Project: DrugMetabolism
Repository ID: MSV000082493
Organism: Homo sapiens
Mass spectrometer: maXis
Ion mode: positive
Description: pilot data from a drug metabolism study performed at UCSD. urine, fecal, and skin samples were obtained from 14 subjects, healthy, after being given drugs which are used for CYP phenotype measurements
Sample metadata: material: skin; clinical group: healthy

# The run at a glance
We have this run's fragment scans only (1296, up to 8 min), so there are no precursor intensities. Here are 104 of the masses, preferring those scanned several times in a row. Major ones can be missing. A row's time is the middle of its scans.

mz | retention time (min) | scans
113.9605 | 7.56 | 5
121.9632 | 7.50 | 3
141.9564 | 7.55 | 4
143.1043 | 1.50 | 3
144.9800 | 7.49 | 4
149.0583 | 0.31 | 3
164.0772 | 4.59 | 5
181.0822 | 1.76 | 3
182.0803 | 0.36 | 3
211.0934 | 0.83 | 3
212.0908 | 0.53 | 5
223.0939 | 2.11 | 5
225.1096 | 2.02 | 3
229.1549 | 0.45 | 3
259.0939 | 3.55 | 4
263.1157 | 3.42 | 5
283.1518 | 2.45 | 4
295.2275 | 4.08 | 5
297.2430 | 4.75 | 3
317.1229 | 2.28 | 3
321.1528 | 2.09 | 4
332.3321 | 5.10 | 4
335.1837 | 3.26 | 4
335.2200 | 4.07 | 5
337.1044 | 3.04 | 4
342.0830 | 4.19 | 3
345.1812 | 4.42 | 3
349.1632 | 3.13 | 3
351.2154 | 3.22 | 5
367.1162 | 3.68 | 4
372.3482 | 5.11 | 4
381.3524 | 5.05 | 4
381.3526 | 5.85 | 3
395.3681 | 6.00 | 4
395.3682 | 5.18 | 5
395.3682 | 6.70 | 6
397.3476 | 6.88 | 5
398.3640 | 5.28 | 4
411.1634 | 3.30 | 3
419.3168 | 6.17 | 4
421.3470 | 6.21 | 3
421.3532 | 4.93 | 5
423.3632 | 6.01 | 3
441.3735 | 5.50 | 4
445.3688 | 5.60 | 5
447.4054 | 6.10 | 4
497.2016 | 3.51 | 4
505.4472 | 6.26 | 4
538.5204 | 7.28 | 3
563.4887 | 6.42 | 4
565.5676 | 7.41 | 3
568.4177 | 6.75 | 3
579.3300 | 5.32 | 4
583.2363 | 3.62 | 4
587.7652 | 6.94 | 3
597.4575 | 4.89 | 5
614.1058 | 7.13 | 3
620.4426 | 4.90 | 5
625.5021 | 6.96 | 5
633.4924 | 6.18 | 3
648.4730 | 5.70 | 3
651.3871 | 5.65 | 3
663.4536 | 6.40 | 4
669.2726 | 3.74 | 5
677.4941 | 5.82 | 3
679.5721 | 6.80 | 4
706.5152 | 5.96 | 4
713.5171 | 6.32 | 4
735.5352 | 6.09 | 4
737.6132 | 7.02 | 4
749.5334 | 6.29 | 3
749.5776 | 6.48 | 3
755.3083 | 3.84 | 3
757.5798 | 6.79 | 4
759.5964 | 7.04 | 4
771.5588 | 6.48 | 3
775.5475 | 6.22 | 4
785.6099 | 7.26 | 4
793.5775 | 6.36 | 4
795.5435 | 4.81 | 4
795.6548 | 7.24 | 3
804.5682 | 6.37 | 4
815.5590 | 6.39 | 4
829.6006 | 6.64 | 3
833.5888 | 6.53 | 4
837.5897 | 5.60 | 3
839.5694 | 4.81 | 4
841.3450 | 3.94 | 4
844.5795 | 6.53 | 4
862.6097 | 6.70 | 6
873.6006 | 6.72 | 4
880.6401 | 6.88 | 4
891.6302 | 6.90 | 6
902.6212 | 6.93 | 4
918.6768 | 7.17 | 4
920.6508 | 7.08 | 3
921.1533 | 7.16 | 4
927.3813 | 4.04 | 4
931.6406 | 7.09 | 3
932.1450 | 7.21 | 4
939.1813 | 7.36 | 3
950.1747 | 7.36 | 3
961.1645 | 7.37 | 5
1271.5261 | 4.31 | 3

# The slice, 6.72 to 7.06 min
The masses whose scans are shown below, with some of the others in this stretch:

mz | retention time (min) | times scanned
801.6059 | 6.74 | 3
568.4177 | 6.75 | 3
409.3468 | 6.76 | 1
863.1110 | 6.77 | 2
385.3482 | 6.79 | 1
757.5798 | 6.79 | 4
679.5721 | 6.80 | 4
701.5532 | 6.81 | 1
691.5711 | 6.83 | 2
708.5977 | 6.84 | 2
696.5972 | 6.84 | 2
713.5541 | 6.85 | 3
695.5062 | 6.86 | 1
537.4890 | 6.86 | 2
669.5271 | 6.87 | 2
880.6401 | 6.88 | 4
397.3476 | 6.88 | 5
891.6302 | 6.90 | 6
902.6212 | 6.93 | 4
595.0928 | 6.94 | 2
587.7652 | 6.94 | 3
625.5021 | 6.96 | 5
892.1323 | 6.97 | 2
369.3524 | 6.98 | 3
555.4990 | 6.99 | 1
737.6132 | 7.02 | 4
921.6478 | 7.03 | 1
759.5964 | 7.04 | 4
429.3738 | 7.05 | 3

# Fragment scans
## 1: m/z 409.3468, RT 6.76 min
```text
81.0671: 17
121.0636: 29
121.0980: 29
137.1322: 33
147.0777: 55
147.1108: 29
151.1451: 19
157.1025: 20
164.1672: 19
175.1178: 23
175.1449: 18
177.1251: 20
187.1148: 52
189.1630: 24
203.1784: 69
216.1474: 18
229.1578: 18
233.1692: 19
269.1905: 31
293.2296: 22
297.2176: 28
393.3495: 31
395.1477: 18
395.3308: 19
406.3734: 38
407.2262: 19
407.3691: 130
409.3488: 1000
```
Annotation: By mass alone: 147.1108 C6H15N2O2+, 137.1322 C10H17+. No confident formula. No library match.

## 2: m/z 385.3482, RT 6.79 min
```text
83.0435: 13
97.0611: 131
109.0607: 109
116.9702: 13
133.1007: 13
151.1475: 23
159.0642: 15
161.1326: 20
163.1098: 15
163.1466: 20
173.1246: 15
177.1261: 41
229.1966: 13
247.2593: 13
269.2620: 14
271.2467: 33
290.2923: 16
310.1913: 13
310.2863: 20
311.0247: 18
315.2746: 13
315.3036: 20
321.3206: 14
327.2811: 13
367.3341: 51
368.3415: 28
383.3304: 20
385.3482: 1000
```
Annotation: Tentative composition C27H45O+.

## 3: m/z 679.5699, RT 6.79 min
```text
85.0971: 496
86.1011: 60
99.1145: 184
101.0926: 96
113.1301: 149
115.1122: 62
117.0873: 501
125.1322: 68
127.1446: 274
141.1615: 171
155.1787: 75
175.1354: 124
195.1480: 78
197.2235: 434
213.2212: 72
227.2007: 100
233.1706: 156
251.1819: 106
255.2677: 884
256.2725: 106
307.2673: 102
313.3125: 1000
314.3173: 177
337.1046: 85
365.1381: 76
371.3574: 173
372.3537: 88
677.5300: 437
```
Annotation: C38H79O9+; most likely C38H78O9 as [M+H]+. No structure assigned.

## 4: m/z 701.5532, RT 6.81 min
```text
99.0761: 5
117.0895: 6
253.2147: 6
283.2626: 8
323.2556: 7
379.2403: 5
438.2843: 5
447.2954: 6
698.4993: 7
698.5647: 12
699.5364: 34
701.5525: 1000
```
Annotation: Elutes with scan 3, and the two masses fit one molecule, C38H78O9, as [M+H]+ there and [M+Na]+ here. So this ion is probably C38H78NaO9+.

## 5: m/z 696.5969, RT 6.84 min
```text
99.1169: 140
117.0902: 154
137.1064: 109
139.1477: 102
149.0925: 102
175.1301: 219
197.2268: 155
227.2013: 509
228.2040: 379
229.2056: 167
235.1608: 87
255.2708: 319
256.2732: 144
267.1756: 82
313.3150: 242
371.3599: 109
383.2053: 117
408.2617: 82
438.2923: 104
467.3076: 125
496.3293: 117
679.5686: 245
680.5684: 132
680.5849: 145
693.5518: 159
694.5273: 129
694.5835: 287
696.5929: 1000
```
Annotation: Comes out with scan 3, and the two masses fit one molecule, C38H78O9, as [M+H]+ there and [M+NH4]+ here. So this ion is probably C38H82NO9+.

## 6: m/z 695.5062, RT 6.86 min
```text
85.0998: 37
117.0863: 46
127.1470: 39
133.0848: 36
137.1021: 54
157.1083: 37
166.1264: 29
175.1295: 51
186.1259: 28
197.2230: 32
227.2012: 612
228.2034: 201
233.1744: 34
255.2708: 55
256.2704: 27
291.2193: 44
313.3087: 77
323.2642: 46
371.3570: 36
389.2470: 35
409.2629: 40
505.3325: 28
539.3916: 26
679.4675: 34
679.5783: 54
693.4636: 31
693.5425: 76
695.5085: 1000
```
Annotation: By mass alone: 127.1470 C9H19+, 85.0998 C6H13+. No confident formula. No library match.

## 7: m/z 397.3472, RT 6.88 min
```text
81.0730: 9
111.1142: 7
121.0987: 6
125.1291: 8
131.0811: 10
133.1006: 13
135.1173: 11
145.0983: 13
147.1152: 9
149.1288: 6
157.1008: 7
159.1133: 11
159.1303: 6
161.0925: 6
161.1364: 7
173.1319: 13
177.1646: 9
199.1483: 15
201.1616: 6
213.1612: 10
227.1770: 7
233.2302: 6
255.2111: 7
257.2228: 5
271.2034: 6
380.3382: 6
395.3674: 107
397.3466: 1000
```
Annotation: Tentative composition C28H45O+.

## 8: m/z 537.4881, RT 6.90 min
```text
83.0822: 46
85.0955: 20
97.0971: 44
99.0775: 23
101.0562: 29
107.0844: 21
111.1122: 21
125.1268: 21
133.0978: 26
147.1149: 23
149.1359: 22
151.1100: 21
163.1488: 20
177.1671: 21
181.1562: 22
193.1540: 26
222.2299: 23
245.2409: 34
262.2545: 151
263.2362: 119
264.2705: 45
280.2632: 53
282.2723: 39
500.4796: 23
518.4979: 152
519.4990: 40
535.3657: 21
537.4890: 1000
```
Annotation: Tentative composition C34H65O4+.

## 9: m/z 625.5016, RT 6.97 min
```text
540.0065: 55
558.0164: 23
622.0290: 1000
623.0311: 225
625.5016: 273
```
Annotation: Ion formula C35H70NaO7+; adduct and structure open. This ion alone may not settle the call. Much of the strong signal is not assigned to this ion.

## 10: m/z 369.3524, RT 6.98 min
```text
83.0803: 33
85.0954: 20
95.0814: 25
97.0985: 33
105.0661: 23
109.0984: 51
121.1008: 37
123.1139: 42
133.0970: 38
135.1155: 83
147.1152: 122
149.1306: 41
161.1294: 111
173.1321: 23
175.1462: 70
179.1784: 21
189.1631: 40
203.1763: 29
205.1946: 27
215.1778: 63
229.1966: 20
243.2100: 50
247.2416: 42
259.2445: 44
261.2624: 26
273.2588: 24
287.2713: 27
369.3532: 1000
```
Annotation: Tentatively Cholesterol, CC(C)CCCC(C)C1CCC2C3CC=C4CC(O)CCC4(C)C3CCC12C (C27H46O, [M+H-H2O]+).
Annotated peaks:
  m/z 369.3532 C27H45+ (precursor)
  m/z 287.2713 C21H35+ (C6H10 lost)
  m/z 273.2588 C20H33+ (C7H12 lost)
  m/z 247.2416 C18H31+ (C9H14 lost)
  m/z 243.2100 C18H27+ (C9H18 lost)
  m/z 215.1778 C16H23+ (C11H22 lost)
  m/z 205.1946 C15H25+ (C12H20 lost)
  m/z 189.1631 C14H21+ (C13H24 lost)
  m/z 179.1784 C13H23+ (C14H22 lost)
  m/z 175.1462 C13H19+ (C14H26 lost)
  m/z 173.1321 C13H17+ (C14H28 lost)
  m/z 149.1306 C11H17+
  m/z 147.1152 C11H15+
  m/z 135.1155 C10H15+
  m/z 121.1008 C9H13+
Candidates for C27H46O [M+H-H2O]+, with the chance of each:
  Cholesterol, CC(C)CCCC(C)C1CCC2C3CC=C4CC(O)CCC4(C)C3CCC12C, p=0.60
  none of these, p=0.40

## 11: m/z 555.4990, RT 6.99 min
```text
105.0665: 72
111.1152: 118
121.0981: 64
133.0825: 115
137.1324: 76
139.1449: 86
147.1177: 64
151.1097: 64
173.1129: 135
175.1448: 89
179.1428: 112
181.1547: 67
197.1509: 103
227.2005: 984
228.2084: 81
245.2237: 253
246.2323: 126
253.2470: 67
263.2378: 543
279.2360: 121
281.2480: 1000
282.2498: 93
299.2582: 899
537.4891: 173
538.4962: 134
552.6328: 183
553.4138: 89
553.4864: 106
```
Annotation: Tentative composition C34H67O5+.
Annotated peaks:
  m/z 537.4891 C34H65O4+ (H2O lost)
  m/z 299.2582 C18H35O3+
  m/z 281.2480 C18H33O2+
  m/z 263.2378 C18H31O+
  m/z 245.2237 C18H29+
  m/z 227.2005 C14H27O2+
  m/z 197.1509 C12H21O2+
  m/z 179.1428 C12H19O+
  m/z 151.1097 C10H15O+
  m/z 147.1177 C11H15+
  m/z 137.1324 C10H17+
  m/z 111.1152 C8H15+

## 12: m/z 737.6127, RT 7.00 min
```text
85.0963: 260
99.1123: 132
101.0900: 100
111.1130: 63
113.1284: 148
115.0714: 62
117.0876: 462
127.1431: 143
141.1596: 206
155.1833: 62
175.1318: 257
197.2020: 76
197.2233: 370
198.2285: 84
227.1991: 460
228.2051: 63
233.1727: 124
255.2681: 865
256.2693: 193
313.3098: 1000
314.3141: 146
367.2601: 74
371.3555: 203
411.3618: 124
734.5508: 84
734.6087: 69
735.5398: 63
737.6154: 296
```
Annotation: C41H85O10+; most likely C41H84O10 as [M+H]+. No structure assigned.
Annotated peaks:
  m/z 737.6154 C41H85O10+ (precursor)
  m/z 367.2601 C25H35O2+
  m/z 313.3098 C20H41O2+
  m/z 255.2681 C17H35O+
  m/z 233.1727 C12H25O4+
  m/z 227.1991 C14H27O2+
  m/z 175.1318 C9H19O3+
Candidates for C41H84O10 [M+H]+, with the chance of each:
  CCCCCCCCCCCCCCOCC(C)OCC(C)OCC(C)OCC(C)OCC(C)OCC(C)OCC(C)OCC(C)OCC(C)O (in silico), p=0.13
  none of these, p=0.87

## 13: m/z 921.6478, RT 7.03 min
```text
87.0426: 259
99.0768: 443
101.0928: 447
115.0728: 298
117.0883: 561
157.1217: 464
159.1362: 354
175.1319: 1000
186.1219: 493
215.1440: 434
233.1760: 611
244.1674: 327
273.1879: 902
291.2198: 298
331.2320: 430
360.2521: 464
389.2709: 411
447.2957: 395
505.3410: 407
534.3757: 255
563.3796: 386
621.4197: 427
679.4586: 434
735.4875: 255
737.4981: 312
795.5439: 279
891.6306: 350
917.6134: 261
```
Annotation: Neutral losses: CH2O to 891.6306. By mass alone: 87.0426 C4H7O2+. No confident formula. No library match.

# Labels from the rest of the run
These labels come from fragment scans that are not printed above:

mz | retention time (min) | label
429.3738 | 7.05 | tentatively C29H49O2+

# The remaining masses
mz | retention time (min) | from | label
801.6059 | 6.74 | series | probably a PEG-type polymer or detergent, one of a series 44.026 Da apart in neutral mass
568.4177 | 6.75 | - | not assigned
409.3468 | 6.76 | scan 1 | not assigned
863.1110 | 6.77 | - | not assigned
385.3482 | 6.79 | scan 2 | tentatively C27H45O+
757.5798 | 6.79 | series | probably a PEG-type polymer or detergent, one of a series 44.026 Da apart in neutral mass
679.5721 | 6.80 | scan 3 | probably C38H78O9 [M+H]+
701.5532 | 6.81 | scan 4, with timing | probably [M+Na]+ of the molecule that gives 679.5721 (C38H78O9)
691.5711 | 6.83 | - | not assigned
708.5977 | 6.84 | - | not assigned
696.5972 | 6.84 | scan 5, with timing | probably [M+NH4]+ of the molecule that gives 679.5721 (C38H78O9)
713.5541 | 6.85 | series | probably a PEG-type polymer or detergent, one of a series 44.026 Da apart in neutral mass
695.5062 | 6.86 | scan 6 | not assigned
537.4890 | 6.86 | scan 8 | tentatively C34H65O4+
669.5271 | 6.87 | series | probably a PEG-type polymer or detergent, one of a series 44.026 Da apart in neutral mass
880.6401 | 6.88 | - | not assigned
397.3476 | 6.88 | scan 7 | tentatively C28H45O+
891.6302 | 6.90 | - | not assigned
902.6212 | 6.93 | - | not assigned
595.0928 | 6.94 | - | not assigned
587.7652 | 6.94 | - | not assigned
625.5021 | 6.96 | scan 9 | probably C35H70NaO7+ (the spectrum may be mixed), in a PEG-type series, so probably a contaminant
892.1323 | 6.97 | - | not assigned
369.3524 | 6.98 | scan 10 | tentatively Cholesterol, C27H46O [M+H-H2O]+
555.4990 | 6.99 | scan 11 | tentatively C34H67O5+
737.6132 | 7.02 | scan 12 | probably C41H84O10 [M+H]+
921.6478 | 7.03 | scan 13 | not assigned
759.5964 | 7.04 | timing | probably [M+Na]+ of the molecule that gives 737.6132 (C41H84O10)

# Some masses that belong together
- At 6.80 min, 3 masses probably come from one molecule, C38H78O9: 679.5721 [M+H]+, 701.5532 [M+Na]+ and 696.5972 [M+NH4]+.
- At 7.02 min, 2 masses probably come from one molecule, C41H84O10: 737.6132 [M+H]+ and 759.5964 [M+Na]+.